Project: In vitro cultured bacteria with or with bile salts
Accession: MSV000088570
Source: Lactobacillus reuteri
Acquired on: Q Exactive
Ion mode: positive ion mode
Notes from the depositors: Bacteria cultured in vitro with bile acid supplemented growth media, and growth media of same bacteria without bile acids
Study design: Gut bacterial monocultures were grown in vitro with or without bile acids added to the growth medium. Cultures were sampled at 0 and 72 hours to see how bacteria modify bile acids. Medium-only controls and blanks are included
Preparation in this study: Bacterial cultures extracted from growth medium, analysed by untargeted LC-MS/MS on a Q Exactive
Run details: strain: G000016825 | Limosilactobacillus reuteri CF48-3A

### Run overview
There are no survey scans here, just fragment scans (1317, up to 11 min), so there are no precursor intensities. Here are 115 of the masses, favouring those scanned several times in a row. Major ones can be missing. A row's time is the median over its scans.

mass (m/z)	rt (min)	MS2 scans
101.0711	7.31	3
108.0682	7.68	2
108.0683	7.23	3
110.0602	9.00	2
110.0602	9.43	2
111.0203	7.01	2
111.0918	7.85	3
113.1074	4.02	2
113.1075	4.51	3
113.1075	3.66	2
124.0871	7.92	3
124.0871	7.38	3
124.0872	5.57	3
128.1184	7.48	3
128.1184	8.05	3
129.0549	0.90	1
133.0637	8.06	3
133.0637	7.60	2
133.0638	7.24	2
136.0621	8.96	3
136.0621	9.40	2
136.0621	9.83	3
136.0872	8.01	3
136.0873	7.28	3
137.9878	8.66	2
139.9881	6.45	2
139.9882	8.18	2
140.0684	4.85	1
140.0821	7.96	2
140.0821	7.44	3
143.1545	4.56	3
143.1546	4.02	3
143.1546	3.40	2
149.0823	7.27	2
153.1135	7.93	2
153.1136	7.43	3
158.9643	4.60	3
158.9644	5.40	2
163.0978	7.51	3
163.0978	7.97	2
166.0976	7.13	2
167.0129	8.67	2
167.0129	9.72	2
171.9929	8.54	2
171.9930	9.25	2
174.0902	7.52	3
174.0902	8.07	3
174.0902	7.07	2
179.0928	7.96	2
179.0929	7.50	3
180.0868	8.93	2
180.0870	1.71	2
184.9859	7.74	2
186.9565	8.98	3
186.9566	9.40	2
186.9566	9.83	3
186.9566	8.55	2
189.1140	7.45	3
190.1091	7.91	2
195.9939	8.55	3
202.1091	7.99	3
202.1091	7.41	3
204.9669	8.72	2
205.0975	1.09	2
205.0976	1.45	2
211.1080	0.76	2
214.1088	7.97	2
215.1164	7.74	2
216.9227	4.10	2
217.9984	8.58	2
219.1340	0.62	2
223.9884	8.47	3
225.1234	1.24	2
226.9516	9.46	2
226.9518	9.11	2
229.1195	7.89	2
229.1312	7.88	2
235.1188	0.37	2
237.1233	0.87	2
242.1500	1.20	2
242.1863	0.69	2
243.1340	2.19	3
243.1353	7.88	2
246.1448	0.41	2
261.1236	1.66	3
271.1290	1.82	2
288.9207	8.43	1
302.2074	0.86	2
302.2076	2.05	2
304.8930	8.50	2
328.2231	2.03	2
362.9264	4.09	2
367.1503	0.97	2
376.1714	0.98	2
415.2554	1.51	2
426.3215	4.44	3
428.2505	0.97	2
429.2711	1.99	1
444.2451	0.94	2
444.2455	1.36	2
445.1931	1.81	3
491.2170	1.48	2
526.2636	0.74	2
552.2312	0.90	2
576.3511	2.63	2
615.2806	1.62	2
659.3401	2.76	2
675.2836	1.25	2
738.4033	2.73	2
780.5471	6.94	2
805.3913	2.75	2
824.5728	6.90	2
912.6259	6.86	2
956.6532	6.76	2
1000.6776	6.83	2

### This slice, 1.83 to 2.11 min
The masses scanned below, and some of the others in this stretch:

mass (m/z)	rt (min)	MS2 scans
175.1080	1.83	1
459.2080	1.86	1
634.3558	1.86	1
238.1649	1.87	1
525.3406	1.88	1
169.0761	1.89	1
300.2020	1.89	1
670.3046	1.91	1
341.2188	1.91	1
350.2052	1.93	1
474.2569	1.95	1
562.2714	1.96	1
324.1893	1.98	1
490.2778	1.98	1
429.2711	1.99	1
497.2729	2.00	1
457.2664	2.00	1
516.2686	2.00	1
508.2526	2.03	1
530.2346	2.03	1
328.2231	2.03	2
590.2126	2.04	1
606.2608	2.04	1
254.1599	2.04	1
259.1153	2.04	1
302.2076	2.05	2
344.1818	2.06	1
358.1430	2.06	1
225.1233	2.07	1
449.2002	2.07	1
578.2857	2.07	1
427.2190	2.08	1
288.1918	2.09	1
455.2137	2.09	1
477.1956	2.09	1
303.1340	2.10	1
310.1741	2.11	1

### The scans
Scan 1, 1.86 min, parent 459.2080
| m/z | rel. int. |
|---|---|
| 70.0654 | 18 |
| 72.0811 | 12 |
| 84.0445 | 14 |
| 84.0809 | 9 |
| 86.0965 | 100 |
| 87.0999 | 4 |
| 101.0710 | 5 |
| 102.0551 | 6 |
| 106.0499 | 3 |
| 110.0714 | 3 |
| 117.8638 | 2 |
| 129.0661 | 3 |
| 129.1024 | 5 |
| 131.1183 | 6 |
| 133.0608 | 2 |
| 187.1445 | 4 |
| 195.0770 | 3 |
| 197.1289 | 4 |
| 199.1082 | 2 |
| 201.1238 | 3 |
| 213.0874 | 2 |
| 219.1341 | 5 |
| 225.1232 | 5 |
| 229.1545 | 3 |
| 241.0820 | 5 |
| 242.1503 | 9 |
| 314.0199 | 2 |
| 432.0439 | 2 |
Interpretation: Low-mass fragments fit 131.1183 C6H15N2O+, 129.1024 C6H13N2O+, 102.0551 C4H8NO2+, 86.0965 C5H12N+, 84.0809 C5H10N+, 84.0445 C4H6NO+, 72.0811 C4H10N+, 70.0654 C4H8N+. Formula: undetermined. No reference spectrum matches.

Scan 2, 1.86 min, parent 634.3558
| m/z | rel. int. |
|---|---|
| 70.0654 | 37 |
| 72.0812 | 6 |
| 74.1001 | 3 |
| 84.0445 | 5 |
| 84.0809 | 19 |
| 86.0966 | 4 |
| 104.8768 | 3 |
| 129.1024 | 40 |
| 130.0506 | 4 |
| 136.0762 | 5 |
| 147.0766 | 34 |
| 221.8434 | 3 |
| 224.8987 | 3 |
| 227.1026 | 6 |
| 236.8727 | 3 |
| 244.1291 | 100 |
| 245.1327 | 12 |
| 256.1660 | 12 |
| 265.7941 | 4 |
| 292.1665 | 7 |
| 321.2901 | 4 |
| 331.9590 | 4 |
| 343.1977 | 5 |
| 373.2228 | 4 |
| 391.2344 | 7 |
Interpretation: Ion C30H48N7O8+, likely [M+H]+ of C30H47N7O8; structure open. (p = 0.96). Class: Carboxylic acids and derivatives.
Possible structures for C30H47N7O8 [M+H]+ (probability):
CC(C)C(NC(=O)C(CCCCN)NC(=O)C(N)Cc1ccc(O)cc1)C(=O)N1CCCC1C(=O)NC(CCC(N)=O)C(=O)O (in silico) (0.21)
CC(C)C(NC(=O)C(Cc1ccc(O)cc1)NC(=O)C(N)CCCCN)C(=O)N1CCCC1C(=O)NC(CCC(N)=O)C(=O)O (in silico) (0.04)
not listed (0.75)
Assigned peaks:
391.2344: C20H31N4O4+
343.1977: C15H27N4O5+
292.1665: C15H22N3O3+
256.1660: C12H22N3O3+
244.1291: C10H18N3O4+
227.1026: C10H15N2O4+
147.0766: C5H11N2O3+
136.0762: C8H10NO+
130.0506: C5H8NO3+
129.1024: C6H13N2O+
84.0809: C5H10N+
84.0445: C4H6NO+
72.0812: C4H10N+
70.0654: C4H8N+

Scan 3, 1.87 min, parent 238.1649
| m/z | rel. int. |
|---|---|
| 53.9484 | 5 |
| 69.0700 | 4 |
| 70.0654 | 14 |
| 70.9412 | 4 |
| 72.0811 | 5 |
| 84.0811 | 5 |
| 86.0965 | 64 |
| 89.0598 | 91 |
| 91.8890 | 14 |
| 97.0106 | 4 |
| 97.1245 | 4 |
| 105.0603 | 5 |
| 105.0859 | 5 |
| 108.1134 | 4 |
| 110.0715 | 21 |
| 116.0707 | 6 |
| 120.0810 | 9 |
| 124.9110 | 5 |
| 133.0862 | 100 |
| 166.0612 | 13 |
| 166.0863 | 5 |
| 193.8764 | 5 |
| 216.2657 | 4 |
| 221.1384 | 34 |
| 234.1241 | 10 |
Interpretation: The ion is C10H24NO5+. (p = 1.00). Class: Organooxygen compounds.
Assigned peaks:
221.1384: C10H21O5+
133.0862: C6H13O3+
89.0598: C4H9O2+
69.0700: C5H9+

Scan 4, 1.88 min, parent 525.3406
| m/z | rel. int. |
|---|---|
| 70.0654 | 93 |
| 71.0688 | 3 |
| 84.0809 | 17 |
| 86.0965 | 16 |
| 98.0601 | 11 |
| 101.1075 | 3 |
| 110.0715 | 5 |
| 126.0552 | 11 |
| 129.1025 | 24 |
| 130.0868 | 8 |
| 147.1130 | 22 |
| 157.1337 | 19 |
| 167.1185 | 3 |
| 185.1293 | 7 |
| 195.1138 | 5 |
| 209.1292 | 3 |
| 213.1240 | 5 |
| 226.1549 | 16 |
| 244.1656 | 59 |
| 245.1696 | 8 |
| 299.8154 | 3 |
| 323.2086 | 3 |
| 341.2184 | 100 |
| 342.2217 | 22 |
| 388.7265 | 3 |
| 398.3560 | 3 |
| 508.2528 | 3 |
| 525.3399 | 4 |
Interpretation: Ion C25H45N6O6+, likely [M+H]+ of C25H44N6O6; structure open. (p = 0.97). Class: Polypeptides.
Possible structures for C25H44N6O6 [M+H]+ (probability):
CCC(C)C(NC(=O)C(C)N)C(=O)N1CCCC1C(=O)N1CCCC1C(=O)NC(CCCCN)C(=O)O (in silico) (0.15)
CC(C)CC(NC(=O)C(C)N)C(=O)N1CCCC1C(=O)N1CCCC1C(=O)NC(CCCCN)C(=O)O (in silico) (0.09)
not listed (0.76)
Assigned peaks:
525.3399: C25H45N6O6+ precursor
341.2184: C16H29N4O4+
244.1656: C11H22N3O3+
226.1549: C11H20N3O2+
213.1240: C10H17N2O3+
195.1138: C10H15N2O2+
185.1293: C9H17N2O2+
157.1337: C8H17N2O+
147.1130: C6H15N2O2+
130.0868: C6H12NO2+
129.1025: C6H13N2O+
126.0552: C6H8NO2+
110.0715: C5H8N3+
98.0601: C5H8NO+
86.0965: C5H12N+
84.0809: C5H10N+
70.0654: C4H8N+

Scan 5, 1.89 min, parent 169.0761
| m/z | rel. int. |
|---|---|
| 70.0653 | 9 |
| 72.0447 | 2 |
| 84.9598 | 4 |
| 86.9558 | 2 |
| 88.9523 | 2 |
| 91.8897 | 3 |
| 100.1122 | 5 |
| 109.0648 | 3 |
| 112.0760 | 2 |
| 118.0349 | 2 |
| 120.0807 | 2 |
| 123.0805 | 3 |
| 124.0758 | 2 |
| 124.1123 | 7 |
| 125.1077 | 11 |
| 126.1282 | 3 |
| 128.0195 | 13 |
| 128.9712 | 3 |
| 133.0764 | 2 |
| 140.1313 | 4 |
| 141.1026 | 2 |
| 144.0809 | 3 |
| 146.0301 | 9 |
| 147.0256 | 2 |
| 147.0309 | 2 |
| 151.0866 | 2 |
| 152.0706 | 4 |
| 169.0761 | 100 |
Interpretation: Best ion formula, uncertain: C11H9N2+. The call may need more than this one scan.

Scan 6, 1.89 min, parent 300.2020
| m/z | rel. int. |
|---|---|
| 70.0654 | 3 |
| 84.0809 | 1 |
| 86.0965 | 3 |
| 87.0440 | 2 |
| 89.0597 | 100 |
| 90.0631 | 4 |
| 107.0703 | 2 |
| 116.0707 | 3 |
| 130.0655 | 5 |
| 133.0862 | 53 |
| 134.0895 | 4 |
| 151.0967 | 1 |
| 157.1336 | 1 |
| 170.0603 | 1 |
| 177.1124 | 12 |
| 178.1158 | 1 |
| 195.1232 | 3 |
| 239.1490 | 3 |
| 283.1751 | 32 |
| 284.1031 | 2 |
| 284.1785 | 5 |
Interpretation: Hexaethylene glycol, OCCOCCOCCOCCOCCOCCO; C12H26O7, [M+NH4]+. No standard was run. (p = 0.93). Class: Organooxygen compounds.
Possible structures for C12H26O7 [M+NH4]+ (probability):
Hexaethylene glycol, OCCOCCOCCOCCOCCOCCO (0.93)
not listed (0.07)
Assigned peaks:
283.1751: C12H27O7+
133.0862: C6H13O3+ (*CCOCCOCCO)
89.0597: C4H9O2+ (*CCOCCO)

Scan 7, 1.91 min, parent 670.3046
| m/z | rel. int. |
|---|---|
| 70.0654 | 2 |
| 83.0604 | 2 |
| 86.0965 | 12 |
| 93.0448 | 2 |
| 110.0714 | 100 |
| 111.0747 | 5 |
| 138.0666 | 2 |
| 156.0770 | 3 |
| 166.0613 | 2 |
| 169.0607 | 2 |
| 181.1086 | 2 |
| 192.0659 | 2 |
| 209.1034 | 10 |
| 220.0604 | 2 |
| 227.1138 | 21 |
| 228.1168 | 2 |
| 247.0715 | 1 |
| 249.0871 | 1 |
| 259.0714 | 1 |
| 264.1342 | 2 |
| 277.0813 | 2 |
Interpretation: Low-mass fragments fit 110.0714 C5H8N3+, 86.0965 C5H12N+. Formula: undetermined. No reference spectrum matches.

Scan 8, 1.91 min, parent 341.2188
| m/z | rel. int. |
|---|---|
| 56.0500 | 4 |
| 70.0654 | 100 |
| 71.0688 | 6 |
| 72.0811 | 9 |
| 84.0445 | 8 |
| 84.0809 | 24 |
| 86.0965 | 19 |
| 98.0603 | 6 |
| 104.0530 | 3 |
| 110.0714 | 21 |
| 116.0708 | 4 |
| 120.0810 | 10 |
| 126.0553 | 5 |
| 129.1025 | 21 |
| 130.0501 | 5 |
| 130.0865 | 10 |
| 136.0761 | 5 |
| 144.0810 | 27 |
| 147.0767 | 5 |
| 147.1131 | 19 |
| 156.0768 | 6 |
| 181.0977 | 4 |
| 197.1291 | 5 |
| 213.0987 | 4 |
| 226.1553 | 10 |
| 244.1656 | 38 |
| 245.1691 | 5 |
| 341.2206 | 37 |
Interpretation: Formula C16H28N4O4, ion [M+H]+. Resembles prolylprolyllysine (NCCCCC(NC(=O)C1CCCN1C(=O)C1CCCN1)C(=O)O) but not peak for peak; possibly an isomer.
Assigned peaks:
341.2206: C16H29N4O4+ precursor
244.1656: C11H22N3O3+
226.1553: C11H20N3O2+
156.0768: C6H10N3O2+
147.1131: C6H15N2O2+
136.0761: C8H10NO+
130.0865: C6H12NO2+
129.1025: C6H13N2O+
126.0553: C6H8NO2+
120.0810: C8H10N+
116.0708: C5H10NO2+
110.0714: C5H8N3+
98.0603: C5H8NO+
86.0965: C5H12N+
84.0809: C5H10N+
84.0445: C4H6NO+
72.0811: C4H10N+
70.0654: C4H8N+

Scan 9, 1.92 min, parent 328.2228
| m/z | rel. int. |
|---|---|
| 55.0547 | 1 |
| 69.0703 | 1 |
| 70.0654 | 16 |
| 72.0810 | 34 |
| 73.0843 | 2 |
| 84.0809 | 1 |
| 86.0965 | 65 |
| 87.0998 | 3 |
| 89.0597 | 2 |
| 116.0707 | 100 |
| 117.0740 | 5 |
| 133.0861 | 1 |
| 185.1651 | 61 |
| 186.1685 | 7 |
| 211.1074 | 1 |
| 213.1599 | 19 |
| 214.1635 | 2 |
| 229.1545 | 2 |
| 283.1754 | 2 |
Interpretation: Ion C16H30N3O4+, likely [M+H]+ of C16H29N3O4; structure open. (p = 0.99). Class: Carboxylic acids and derivatives.
Possible structures for C16H29N3O4 [M+H]+ (probability):
Ile-Val-Pro, CCC(C)C(N)C(=O)NC(C(=O)N1CCCC1C(=O)O)C(C)C (0.10)
Val-Ile-Pro, CCC(C)C(NC(=O)C(N)C(C)C)C(=O)N1CCCC1C(=O)O (0.08)
Leu-Val-Pro, CC(C)CC(N)C(=O)NC(C(=O)N1CCCC1C(=O)O)C(C)C (0.06)
Val-Leu-Pro, CC(C)CC(NC(=O)C(N)C(C)C)C(=O)N1CCCC1C(=O)O (0.04)
not listed (0.72)
Assigned peaks:
213.1599: C11H21N2O2+
185.1651: C10H21N2O+
116.0707: C5H10NO2+
86.0965: C5H12N+
72.0810: C4H10N+
70.0654: C4H8N+

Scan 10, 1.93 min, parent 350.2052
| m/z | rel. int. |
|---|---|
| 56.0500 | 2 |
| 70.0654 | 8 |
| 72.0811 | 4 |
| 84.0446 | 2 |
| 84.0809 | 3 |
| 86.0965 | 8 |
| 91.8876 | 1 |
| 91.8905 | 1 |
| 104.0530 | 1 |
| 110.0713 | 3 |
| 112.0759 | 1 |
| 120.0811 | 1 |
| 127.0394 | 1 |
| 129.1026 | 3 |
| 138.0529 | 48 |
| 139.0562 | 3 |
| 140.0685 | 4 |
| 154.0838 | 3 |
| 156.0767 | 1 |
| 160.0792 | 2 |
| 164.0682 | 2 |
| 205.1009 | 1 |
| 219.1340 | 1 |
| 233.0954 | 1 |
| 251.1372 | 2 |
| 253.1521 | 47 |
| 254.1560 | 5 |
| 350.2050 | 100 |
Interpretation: Ion C16H29N3NaO4+, likely [M+Na]+ of C16H29N3O4; structure open. (p = 0.95).
Possible structures for C16H29N3O4 [M+Na]+ (probability):
Val-Leu-Pro, CC(C)CC(NC(=O)C(N)C(C)C)C(=O)N1CCCC1C(=O)O (0.22)
Val-Ile-Pro, CCC(C)C(NC(=O)C(N)C(C)C)C(=O)N1CCCC1C(=O)O (0.14)
not listed (0.64)
Assigned peaks:
350.2050: C16H29N3NaO4+ precursor
253.1521: C11H22N2NaO3+
164.0682: C7H11NNaO2+
154.0838: C6H13NNaO2+
140.0685: C5H11NNaO2+
138.0529: C5H9NNaO2+
129.1026: C6H13N2O+
110.0713: C5H8N3+
86.0965: C5H12N+
84.0809: C5H10N+
84.0446: C4H6NO+
72.0811: C4H10N+
70.0654: C4H8N+
56.0500: C3H6N+

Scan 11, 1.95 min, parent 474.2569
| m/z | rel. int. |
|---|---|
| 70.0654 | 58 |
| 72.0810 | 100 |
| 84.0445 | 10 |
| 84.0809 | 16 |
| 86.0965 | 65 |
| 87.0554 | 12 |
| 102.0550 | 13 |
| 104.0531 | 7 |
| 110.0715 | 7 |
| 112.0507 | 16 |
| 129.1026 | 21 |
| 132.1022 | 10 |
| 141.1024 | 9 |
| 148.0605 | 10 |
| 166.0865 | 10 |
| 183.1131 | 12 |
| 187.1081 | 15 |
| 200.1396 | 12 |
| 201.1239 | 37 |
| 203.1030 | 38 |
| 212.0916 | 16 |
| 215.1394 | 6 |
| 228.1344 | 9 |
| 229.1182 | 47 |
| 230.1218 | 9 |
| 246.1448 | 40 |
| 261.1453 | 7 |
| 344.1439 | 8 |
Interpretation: Best ion formula, uncertain: C20H36N5O8+. (p = 0.56).
Possible structures for C20H35N5O8 [M+H]+ (probability):
CCC(C)C(NC(=O)C(CC(N)=O)NC(=O)C(CCC(=O)O)NC(=O)C(N)C(C)C)C(=O)O (in silico) (0.11)
not listed (0.89)
Assigned peaks:
261.1453: C11H21N2O5+
246.1448: C10H20N3O4+
229.1182: C10H17N2O4+
228.1344: C10H18N3O3+
215.1394: C10H19N2O3+
212.0916: C10H14NO4+
203.1030: C8H15N2O4+
201.1239: C9H17N2O3+
200.1396: C9H18N3O2+
187.1081: C8H15N2O3+
183.1131: C9H15N2O2+
166.0865: C9H12NO2+
148.0605: C5H10NO4+
141.1024: C7H13N2O+
132.1022: C6H14NO2+
129.1026: C6H13N2O+
112.0507: C4H6N3O+
110.0715: C5H8N3+
102.0550: C4H8NO2+
87.0554: C3H7N2O+
86.0965: C5H12N+
84.0809: C5H10N+
84.0445: C4H6NO+
72.0810: C4H10N+
70.0654: C4H8N+

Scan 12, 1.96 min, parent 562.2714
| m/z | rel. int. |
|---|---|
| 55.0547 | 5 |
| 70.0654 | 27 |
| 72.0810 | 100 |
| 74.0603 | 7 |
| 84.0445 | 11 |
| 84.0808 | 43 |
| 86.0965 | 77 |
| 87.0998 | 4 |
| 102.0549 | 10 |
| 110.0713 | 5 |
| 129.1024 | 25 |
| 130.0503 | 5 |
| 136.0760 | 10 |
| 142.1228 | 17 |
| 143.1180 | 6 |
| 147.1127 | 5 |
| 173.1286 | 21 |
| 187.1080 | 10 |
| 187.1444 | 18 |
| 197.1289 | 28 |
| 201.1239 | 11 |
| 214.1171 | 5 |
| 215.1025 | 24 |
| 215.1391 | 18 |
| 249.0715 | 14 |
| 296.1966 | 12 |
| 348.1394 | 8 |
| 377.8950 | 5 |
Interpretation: Ion C23H40N5O11+, likely [M+H]+ of C23H39N5O11; structure open. (p = 0.96). Class: Carboxylic acids and derivatives.
Possible structures for C23H39N5O11 [M+H]+ (probability):
CCC(C)C(N)C(=O)NC(C(=O)NC(C(=O)NC(CC(=O)O)C(=O)NC(CC(=O)O)C(=O)O)C(C)C)C(C)O (in silico) (0.17)
not listed (0.83)
Assigned peaks:
296.1966: C15H26N3O3+
249.0715: C8H13N2O7+
215.1391: C10H19N2O3+
215.1025: C9H15N2O4+
201.1239: C9H17N2O3+
197.1289: C10H17N2O2+
187.1444: C9H19N2O2+
187.1080: C8H15N2O3+
173.1286: C8H17N2O2+
147.1127: C6H15N2O2+
143.1180: C7H15N2O+
142.1228: C8H16NO+
136.0760: C8H10NO+
130.0503: C5H8NO3+
129.1024: C6H13N2O+
110.0713: C5H8N3+
102.0549: C4H8NO2+
86.0965: C5H12N+
84.0808: C5H10N+
84.0445: C4H6NO+
74.0603: C3H8NO+
72.0810: C4H10N+
70.0654: C4H8N+
55.0547: C4H7+

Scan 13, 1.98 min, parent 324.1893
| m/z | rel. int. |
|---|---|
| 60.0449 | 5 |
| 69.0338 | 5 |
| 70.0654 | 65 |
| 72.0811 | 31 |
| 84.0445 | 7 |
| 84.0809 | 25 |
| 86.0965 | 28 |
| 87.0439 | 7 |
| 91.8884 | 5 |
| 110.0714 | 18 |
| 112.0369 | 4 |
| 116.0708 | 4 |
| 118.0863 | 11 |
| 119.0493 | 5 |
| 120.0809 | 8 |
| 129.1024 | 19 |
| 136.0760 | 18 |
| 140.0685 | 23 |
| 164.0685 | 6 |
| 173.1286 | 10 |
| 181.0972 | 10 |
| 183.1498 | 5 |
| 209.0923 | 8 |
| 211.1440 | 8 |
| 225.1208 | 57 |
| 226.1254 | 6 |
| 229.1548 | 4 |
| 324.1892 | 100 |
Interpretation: Ion C14H27N3NaO4+, likely [M+Na]+ of C14H27N3O4; structure open. Another ion of the same compound would help confirm this. (p = 0.91).
Assigned peaks:
324.1892: C14H27N3NaO4+ precursor
229.1548: C11H21N2O3+
225.1208: C9H18N2NaO3+
211.1440: C11H19N2O2+
183.1498: C10H19N2O+
181.0972: C9H13N2O2+
173.1286: C8H17N2O2+
164.0685: C7H11NNaO2+
140.0685: C5H11NNaO2+
136.0760: C8H10NO+
129.1024: C6H13N2O+
120.0809: C8H10N+
119.0493: C8H7O+
118.0863: C5H12NO2+
116.0708: C5H10NO2+
112.0369: C3H7NNaO2+
110.0714: C5H8N3+
87.0439: C4H7O2+
86.0965: C5H12N+
84.0809: C5H10N+
84.0445: C4H6NO+
72.0811: C4H10N+
70.0654: C4H8N+
69.0338: C4H5O+
60.0449: C2H6NO+

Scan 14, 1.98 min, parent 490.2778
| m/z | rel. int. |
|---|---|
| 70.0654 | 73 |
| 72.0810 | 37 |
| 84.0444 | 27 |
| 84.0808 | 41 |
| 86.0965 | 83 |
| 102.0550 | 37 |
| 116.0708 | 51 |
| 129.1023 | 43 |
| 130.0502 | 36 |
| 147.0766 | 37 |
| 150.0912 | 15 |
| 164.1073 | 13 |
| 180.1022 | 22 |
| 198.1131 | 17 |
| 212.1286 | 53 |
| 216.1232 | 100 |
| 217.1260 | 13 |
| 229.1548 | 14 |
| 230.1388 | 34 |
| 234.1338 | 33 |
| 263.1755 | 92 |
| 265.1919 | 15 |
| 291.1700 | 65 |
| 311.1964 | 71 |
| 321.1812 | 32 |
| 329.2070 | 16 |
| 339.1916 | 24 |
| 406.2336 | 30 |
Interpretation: Best ion formula, uncertain: C23H36N7O5+. Another ion of the same compound would help confirm this. (p = 0.61).
Assigned peaks:
406.2336: C21H32N3O5+
339.1916: C17H27N2O5+
329.2070: C16H29N2O5+
321.1812: C17H25N2O4+
311.1964: C16H27N2O4+
291.1700: C16H23N2O3+
265.1919: C15H25N2O2+
263.1755: C15H23N2O2+
234.1338: C10H20NO5+
230.1388: C11H20NO4+
229.1548: C11H21N2O3+
216.1232: C10H18NO4+
212.1286: C11H18NO3+
198.1131: C10H16NO3+
180.1022: C10H14NO2+
164.1073: C10H14NO+
150.0912: C9H12NO+
147.0766: C5H11N2O3+
130.0502: C5H8NO3+
129.1023: C6H13N2O+
116.0708: C5H10NO2+
102.0550: C4H8NO2+
86.0965: C5H12N+
84.0808: C5H10N+
84.0444: C4H6NO+
72.0810: C4H10N+
70.0654: C4H8N+

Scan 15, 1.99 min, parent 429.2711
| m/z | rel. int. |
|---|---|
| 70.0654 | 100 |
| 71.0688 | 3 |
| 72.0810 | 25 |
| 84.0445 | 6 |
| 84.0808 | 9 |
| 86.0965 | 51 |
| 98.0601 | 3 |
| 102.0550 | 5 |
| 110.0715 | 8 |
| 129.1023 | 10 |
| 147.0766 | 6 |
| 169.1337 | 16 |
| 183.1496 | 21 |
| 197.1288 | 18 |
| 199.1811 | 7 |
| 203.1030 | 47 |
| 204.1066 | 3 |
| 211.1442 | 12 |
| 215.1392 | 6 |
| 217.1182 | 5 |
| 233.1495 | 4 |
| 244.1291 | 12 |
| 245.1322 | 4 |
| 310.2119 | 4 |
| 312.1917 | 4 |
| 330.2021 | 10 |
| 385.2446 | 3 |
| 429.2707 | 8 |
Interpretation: Ion C20H37N4O6+, likely [M+H]+ of C20H36N4O6; structure open. (p = 0.93).
Possible structures for C20H36N4O6 [M+H]+ (probability):
CCC(C)C(NC(=O)C1CCCN1C(=O)C(N)C(C)C)C(=O)NC(C(=O)O)C(C)O (in silico) (0.08)
CC(C)CC(NC(=O)C1CCCN1C(=O)C(N)C(C)C)C(=O)NC(C(=O)O)C(C)O (in silico) (0.04)
not listed (0.88)
Assigned peaks:
429.2707: C20H37N4O6+ precursor
330.2021: C15H28N3O5+
312.1917: C15H26N3O4+
310.2119: C16H28N3O3+
244.1291: C10H18N3O4+
233.1495: C10H21N2O4+
217.1182: C9H17N2O4+
215.1392: C10H19N2O3+
211.1442: C11H19N2O2+
203.1030: C8H15N2O4+
199.1811: C11H23N2O+
197.1288: C10H17N2O2+
183.1496: C10H19N2O+
169.1337: C9H17N2O+
147.0766: C5H11N2O3+
129.1023: C6H13N2O+
110.0715: C5H8N3+
102.0550: C4H8NO2+
86.0965: C5H12N+
84.0808: C5H10N+
84.0445: C4H6NO+
72.0810: C4H10N+
70.0654: C4H8N+

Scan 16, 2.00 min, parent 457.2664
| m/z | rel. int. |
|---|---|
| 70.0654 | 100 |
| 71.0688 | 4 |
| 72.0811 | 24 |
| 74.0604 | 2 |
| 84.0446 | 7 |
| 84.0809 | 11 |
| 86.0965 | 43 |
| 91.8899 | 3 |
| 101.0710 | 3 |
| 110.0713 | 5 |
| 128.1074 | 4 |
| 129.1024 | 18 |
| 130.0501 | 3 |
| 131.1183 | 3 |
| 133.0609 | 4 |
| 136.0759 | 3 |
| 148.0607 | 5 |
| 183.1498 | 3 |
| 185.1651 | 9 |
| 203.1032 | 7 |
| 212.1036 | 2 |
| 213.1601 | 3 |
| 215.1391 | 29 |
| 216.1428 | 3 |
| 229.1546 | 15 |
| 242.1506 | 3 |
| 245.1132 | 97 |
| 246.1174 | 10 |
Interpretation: The ion is C21H37N4O7+. (p = 0.99). Class: Polypeptides.
Assigned peaks:
245.1132: C10H17N2O5+
229.1546: C11H21N2O3+
215.1391: C10H19N2O3+
203.1032: C8H15N2O4+
185.1651: C10H21N2O+
148.0607: C5H10NO4+
129.1024: C6H13N2O+
128.1074: C7H14NO+
110.0713: C5H8N3+
86.0965: C5H12N+
84.0809: C5H10N+
84.0446: C4H6NO+
72.0811: C4H10N+
70.0654: C4H8N+

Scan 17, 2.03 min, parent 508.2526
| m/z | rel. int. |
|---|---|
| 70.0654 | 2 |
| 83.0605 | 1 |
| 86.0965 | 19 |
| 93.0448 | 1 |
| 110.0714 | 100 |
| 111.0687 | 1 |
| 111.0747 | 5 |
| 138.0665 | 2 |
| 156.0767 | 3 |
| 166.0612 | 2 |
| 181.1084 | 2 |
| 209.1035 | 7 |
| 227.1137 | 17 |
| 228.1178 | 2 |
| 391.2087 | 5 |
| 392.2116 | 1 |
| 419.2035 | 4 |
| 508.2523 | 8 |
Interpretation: The ion is C22H34N7O7+. (p = 0.96). Class: Polypeptides.
Assigned peaks:
508.2523: C22H34N7O7+ precursor
419.2035: C19H27N6O5+
391.2087: C18H27N6O4+
209.1035: C9H13N4O2+
110.0714: C5H8N3+
86.0965: C5H12N+

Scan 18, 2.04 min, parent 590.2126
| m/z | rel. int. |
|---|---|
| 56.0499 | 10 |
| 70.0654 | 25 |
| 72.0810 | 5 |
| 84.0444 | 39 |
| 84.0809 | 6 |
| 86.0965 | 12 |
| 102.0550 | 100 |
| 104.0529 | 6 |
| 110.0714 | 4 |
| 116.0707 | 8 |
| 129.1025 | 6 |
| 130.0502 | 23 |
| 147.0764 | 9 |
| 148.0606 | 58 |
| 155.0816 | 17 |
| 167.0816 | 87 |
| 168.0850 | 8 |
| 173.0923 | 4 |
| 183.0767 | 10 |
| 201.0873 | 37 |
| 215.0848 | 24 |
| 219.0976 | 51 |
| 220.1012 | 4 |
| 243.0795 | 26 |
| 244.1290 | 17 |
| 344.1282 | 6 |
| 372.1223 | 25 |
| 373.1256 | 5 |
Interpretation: Ion C23H36N5O11S+, likely [M+H]+ of C23H35N5O11S; structure open. (p = 0.97). Class: Polypeptides.
Possible structures for C23H35N5O11S [M+H]+ (probability):
CSCCC(NC(=O)C1CCC(=O)N1)C(=O)NC(CCC(=O)O)C(=O)NC(C)C(=O)NC(CCC(=O)O)C(=O)O (in silico) (0.23)
not listed (0.77)
Assigned peaks:
372.1223: C15H22N3O6S+
244.1290: C10H18N3O4+
243.0795: C10H15N2O3S+
219.0976: C8H15N2O5+
201.0873: C8H13N2O4+
183.0767: C8H11N2O3+
173.0923: C7H13N2O3+
167.0816: C8H11N2O2+
155.0816: C7H11N2O2+
148.0606: C5H10NO4+
147.0764: C5H11N2O3+
130.0502: C5H8NO3+
129.1025: C6H13N2O+
116.0707: C5H10NO2+
110.0714: C5H8N3+
104.0529: C4H10NS+
102.0550: C4H8NO2+
86.0965: C5H12N+
84.0809: C5H10N+
84.0444: C4H6NO+
72.0810: C4H10N+
70.0654: C4H8N+
56.0499: C3H6N+

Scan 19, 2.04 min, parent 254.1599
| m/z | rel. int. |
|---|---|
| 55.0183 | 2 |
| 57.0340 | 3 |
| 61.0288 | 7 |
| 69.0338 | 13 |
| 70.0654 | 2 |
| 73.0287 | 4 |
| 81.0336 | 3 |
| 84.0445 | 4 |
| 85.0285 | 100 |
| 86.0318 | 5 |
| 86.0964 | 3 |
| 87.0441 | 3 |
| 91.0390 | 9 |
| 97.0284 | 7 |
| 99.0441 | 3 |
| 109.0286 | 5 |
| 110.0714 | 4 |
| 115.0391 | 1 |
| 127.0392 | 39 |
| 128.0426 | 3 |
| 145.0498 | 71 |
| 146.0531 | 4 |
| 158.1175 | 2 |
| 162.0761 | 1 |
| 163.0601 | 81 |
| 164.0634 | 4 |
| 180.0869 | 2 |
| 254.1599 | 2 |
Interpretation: Ion C10H24NO6+, likely [M+NH4]+ of C10H20O6; structure open. (p = 0.97).
Possible structures for C10H20O6 [M+NH4]+ (probability):
Butyl-a-glucopyranoside, CCCCOC1OC(CO)C(O)C(O)C1O (0.29)
2-butan-2-yloxy-6-(hydroxymethyl)oxane-3,4,5-triol, CCC(C)OC1OC(CO)C(O)C(O)C1O (0.09)
2-(hydroxymethyl)-6-(2-methylpropoxy)oxane-3,4,5-triol, CC(C)COC1OC(CO)C(O)C(O)C1O (0.07)
n-butyl-beta-d-fructopyranoside, CCCCOC1(CO)OCC(O)C(O)C1O (0.03)
not listed (0.52)
Assigned peaks:
254.1599: C10H24NO6+ precursor
127.0392: C6H7O3+
109.0286: C6H5O2+
97.0284: C5H5O2+
91.0390: C3H7O3+
85.0285: C4H5O2+
73.0287: C3H5O2+
69.0338: C4H5O+
61.0288: C2H5O2+

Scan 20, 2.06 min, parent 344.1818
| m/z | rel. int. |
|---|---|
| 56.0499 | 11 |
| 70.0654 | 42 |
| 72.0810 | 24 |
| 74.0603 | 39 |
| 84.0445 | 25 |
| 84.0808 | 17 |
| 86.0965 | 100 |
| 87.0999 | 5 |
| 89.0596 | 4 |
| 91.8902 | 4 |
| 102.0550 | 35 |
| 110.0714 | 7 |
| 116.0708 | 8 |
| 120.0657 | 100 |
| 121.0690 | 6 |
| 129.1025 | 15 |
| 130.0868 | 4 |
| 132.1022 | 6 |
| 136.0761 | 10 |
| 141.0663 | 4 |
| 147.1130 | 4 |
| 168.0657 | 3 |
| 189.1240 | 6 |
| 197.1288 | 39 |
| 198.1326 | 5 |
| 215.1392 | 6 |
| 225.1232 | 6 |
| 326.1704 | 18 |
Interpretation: The ion is C15H26N3O6+. (p = 1.00).
Assigned peaks:
326.1704: C15H24N3O5+
225.1232: C11H17N2O3+
215.1392: C10H19N2O3+
197.1288: C10H17N2O2+
189.1240: C8H17N2O3+
141.0663: C6H9N2O2+
136.0761: C8H10NO+
132.1022: C6H14NO2+
129.1025: C6H13N2O+
120.0657: C4H10NO3+
116.0708: C5H10NO2+
110.0714: C5H8N3+
102.0550: C4H8NO2+
86.0965: C5H12N+
84.0808: C5H10N+
84.0445: C4H6NO+
74.0603: C3H8NO+
72.0810: C4H10N+
70.0654: C4H8N+
56.0499: C3H6N+

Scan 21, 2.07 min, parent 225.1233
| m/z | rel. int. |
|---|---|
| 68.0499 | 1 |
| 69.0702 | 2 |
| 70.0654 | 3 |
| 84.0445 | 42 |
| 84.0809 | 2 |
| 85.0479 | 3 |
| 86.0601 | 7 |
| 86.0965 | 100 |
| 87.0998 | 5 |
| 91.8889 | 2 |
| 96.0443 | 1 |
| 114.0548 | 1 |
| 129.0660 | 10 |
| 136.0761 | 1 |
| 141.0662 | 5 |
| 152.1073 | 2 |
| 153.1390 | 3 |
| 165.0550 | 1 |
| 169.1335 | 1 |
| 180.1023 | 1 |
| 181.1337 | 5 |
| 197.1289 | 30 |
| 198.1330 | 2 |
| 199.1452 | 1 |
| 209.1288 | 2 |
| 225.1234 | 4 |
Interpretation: The ion is C11H17N2O3+. (p = 1.00). Class: Carboxylic acids and derivatives.
Possible structures (probability):
Pyroglutamylleucine, CC(C)CC(NC(=O)C1CCC(=O)N1)C(=O)O as [M+H-H2O]+ (0.14)
CC(C)CC1NC(=O)C(CCC(=O)O)NC1=O as [M+H-H2O]+ (0.13)
CC(C)CC1NC(=O)C2CC(=O)CN2C1=O as [M+H]+ (in silico) (0.03)
not listed (0.70)
Assigned peaks:
225.1234: C11H17N2O3+ precursor
197.1289: C10H17N2O2+
181.1337: C10H17N2O+
141.0662: C6H9N2O2+
129.0660: C5H9N2O2+
86.0965: C5H12N+
86.0601: C4H8NO+
84.0445: C4H6NO+

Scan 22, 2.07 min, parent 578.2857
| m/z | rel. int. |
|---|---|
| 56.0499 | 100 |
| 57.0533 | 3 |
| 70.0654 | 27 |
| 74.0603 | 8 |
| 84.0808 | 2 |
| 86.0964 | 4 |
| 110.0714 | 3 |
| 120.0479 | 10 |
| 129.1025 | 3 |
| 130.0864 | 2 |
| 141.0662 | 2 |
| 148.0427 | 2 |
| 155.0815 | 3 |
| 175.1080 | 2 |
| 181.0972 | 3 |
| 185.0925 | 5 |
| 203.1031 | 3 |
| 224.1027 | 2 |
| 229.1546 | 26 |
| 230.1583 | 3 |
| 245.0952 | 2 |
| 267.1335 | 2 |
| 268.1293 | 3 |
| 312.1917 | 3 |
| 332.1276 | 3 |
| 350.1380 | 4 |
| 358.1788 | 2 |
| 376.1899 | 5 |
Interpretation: Ion C24H44N5O9S+, likely [M+H]+ of C24H43N5O9S; structure open. (p = 0.99). Class: Polypeptides.
Possible structures for C24H43N5O9S [M+H]+ (probability):
CC(C)CC(NC(=O)C1CCCN1C(=O)C(CCS(C)=O)NC(=O)C(NC(=O)C(N)C(C)O)C(C)O)C(=O)O (in silico) (0.10)
CCC(C)C(NC(=O)C1CCCN1C(=O)C(CCS(C)=O)NC(=O)C(NC(=O)C(N)C(C)O)C(C)O)C(=O)O (in silico) (0.03)
not listed (0.87)
Assigned peaks:
376.1899: C16H30N3O5S+
229.1546: C11H21N2O3+
185.0925: C8H13N2O3+
120.0479: C4H10NOS+
86.0964: C5H12N+
74.0603: C3H8NO+
70.0654: C4H8N+
56.0499: C3H6N+

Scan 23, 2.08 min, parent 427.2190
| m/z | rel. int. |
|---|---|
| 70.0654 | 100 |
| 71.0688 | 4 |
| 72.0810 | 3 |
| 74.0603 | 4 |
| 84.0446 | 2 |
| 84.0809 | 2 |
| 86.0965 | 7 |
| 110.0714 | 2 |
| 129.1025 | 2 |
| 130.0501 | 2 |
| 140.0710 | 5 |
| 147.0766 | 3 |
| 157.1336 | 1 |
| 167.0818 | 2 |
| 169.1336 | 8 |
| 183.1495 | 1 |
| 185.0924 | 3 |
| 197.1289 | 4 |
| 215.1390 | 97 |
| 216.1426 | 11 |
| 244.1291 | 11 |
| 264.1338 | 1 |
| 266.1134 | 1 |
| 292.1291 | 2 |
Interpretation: Ion C19H31N4O7+, likely [M+H]+ of C19H30N4O7; structure open. (p = 0.96).
Assigned peaks:
244.1291: C10H18N3O4+
215.1390: C10H19N2O3+
169.1336: C9H17N2O+
140.0710: C7H10NO2+
86.0965: C5H12N+
70.0654: C4H8N+

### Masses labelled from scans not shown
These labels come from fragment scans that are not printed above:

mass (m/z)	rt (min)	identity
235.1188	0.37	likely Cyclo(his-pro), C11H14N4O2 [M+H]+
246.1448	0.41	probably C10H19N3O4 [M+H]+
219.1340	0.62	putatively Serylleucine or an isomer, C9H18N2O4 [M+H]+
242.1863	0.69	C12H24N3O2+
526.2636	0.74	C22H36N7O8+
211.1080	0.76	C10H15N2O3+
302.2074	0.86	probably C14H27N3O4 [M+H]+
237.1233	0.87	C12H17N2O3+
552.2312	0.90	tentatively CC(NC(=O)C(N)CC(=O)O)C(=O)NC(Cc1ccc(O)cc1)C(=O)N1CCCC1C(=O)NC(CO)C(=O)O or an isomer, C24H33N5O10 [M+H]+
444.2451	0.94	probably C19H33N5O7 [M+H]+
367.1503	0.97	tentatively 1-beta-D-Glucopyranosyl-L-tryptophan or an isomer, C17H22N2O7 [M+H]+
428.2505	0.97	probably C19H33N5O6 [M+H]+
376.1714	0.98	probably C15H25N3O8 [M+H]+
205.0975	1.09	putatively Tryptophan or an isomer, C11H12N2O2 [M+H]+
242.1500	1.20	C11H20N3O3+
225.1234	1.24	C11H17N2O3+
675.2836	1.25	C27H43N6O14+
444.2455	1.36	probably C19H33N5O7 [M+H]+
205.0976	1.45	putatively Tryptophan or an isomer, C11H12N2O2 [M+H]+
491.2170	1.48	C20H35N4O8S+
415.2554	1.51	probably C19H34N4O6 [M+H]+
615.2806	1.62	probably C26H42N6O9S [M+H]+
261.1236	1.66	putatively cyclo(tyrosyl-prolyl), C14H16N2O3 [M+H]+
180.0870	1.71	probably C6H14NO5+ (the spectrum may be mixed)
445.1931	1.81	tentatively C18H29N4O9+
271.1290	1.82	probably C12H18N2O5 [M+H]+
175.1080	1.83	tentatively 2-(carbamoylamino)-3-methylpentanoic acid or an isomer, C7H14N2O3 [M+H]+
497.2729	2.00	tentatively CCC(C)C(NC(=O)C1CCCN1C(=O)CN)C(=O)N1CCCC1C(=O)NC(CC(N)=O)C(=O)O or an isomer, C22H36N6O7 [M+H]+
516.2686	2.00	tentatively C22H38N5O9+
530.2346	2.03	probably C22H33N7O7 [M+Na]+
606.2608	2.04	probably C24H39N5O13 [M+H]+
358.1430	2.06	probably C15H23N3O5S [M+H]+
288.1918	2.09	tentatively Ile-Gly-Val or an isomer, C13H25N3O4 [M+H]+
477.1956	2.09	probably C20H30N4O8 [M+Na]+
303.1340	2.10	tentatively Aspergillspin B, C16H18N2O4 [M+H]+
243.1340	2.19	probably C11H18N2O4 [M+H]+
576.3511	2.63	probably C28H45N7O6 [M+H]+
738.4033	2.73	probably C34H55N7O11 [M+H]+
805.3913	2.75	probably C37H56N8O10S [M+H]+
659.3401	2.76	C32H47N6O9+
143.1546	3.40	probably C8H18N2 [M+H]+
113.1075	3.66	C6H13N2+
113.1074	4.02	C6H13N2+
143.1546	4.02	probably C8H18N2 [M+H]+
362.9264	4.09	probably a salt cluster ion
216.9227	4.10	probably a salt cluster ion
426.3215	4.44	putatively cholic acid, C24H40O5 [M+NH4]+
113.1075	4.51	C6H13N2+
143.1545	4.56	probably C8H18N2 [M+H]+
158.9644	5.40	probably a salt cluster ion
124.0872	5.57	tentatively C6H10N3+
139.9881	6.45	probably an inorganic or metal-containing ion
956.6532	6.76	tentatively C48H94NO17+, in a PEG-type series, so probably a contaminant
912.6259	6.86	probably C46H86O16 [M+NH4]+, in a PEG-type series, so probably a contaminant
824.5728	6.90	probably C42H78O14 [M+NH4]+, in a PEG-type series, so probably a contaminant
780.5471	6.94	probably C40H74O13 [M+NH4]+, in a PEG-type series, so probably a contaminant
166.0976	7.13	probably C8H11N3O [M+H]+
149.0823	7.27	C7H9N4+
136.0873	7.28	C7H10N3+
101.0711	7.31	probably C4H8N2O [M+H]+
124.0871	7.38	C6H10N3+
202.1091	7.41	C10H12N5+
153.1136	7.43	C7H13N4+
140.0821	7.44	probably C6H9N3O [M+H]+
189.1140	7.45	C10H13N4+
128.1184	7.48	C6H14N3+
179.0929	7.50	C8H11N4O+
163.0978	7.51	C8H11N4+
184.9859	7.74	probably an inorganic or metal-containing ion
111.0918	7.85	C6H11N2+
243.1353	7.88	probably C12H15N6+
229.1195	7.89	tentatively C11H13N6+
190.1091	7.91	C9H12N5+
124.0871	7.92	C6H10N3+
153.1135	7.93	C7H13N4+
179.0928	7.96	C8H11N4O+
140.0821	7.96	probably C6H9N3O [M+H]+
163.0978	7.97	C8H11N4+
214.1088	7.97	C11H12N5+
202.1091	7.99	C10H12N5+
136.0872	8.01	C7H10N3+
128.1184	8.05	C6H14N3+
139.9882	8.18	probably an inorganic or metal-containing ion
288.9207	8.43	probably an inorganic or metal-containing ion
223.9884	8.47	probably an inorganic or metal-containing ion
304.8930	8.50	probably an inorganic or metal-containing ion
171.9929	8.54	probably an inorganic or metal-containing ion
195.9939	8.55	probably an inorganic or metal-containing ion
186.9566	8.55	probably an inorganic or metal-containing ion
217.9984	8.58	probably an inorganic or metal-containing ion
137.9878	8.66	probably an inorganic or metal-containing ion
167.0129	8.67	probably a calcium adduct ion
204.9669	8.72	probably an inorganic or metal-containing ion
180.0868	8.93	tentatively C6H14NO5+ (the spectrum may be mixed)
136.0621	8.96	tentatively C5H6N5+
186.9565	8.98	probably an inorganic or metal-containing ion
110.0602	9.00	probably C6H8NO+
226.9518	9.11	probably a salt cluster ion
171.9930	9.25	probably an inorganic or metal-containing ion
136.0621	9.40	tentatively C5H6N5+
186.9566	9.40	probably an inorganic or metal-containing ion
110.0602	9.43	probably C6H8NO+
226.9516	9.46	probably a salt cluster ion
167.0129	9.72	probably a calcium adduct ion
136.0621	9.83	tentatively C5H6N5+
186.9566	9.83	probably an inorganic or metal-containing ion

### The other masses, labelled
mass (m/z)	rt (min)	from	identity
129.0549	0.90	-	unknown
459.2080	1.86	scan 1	unknown
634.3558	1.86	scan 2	probably C30H47N7O8 [M+H]+
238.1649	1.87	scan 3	C10H24NO5+
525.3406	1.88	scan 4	probably C25H44N6O6 [M+H]+
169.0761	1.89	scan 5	tentatively C11H9N2+
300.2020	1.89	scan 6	Hexaethylene glycol, C12H26O7 [M+NH4]+, usually a lab contaminant
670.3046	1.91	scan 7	unknown
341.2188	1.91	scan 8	tentatively prolylprolyllysine or an isomer, C16H28N4O4 [M+H]+
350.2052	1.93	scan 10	probably C16H29N3O4 [M+Na]+
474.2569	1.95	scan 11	tentatively C20H36N5O8+
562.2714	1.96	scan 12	probably C23H39N5O11 [M+H]+
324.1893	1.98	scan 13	probably C14H27N3O4 [M+Na]+
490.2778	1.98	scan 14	tentatively C23H36N7O5+
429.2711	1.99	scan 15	probably C20H36N4O6 [M+H]+
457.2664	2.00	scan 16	C21H37N4O7+
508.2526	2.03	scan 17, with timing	probably [M+H]+ of the molecule that gives 530.2346 (C22H33N7O7)
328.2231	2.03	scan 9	probably C16H29N3O4 [M+H]+
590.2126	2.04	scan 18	probably C23H35N5O11S [M+H]+
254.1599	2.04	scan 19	probably C10H20O6 [M+NH4]+
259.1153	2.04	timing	probably [M+Na]+ of the molecule that gives 254.1599 (C10H20O6)
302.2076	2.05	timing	probably [M+H]+ of the molecule that gives 324.1893 (C14H27N3O4)
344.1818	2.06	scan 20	C15H26N3O6+
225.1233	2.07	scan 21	C11H17N2O3+
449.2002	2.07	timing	probably [M+Na]+ of the molecule that gives 427.2190 (C19H30N4O7)
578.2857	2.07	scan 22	probably C24H43N5O9S [M+H]+
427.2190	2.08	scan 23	probably C19H30N4O7 [M+H]+
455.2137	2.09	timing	probably [M+H]+ of the molecule that gives 477.1956 (C20H30N4O8)
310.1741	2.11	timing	probably [M+Na]+ of the molecule that gives 288.1918 (tentatively Ile-Gly-Val or an isomer)
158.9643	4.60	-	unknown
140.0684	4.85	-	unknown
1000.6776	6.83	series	probably an ethoxylated polymer, in a series 44.026 Da apart in neutral mass
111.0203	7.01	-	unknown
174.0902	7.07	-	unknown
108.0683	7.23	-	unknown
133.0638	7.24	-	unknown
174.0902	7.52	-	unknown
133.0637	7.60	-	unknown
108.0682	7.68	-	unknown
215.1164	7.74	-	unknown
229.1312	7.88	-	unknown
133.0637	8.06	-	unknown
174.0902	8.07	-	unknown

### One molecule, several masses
- At 1.98 min, 2 masses probably come from one molecule, C14H27N3O4: 324.1893 [M+Na]+ and 302.2076 [M+H]+.
- At 2.03 min, 2 masses probably come from one molecule, C22H33N7O7: 530.2346 [M+Na]+ and 508.2526 [M+H]+.
- At 2.04 min, 2 masses probably come from one molecule, C10H20O6: 254.1599 [M+NH4]+ and 259.1153 [M+Na]+.
- At 2.08 min, 2 masses probably come from one molecule, C19H30N4O7: 427.2190 [M+H]+ and 449.2002 [M+Na]+.
- At 2.09 min, 2 masses probably come from one molecule, tentatively Ile-Gly-Val or an isomer (C13H25N3O4): 288.1918 [M+H]+ and 310.1741 [M+Na]+.
- At 2.09 min, 2 masses probably come from one molecule, C20H30N4O8: 477.1956 [M+Na]+ and 455.2137 [M+H]+.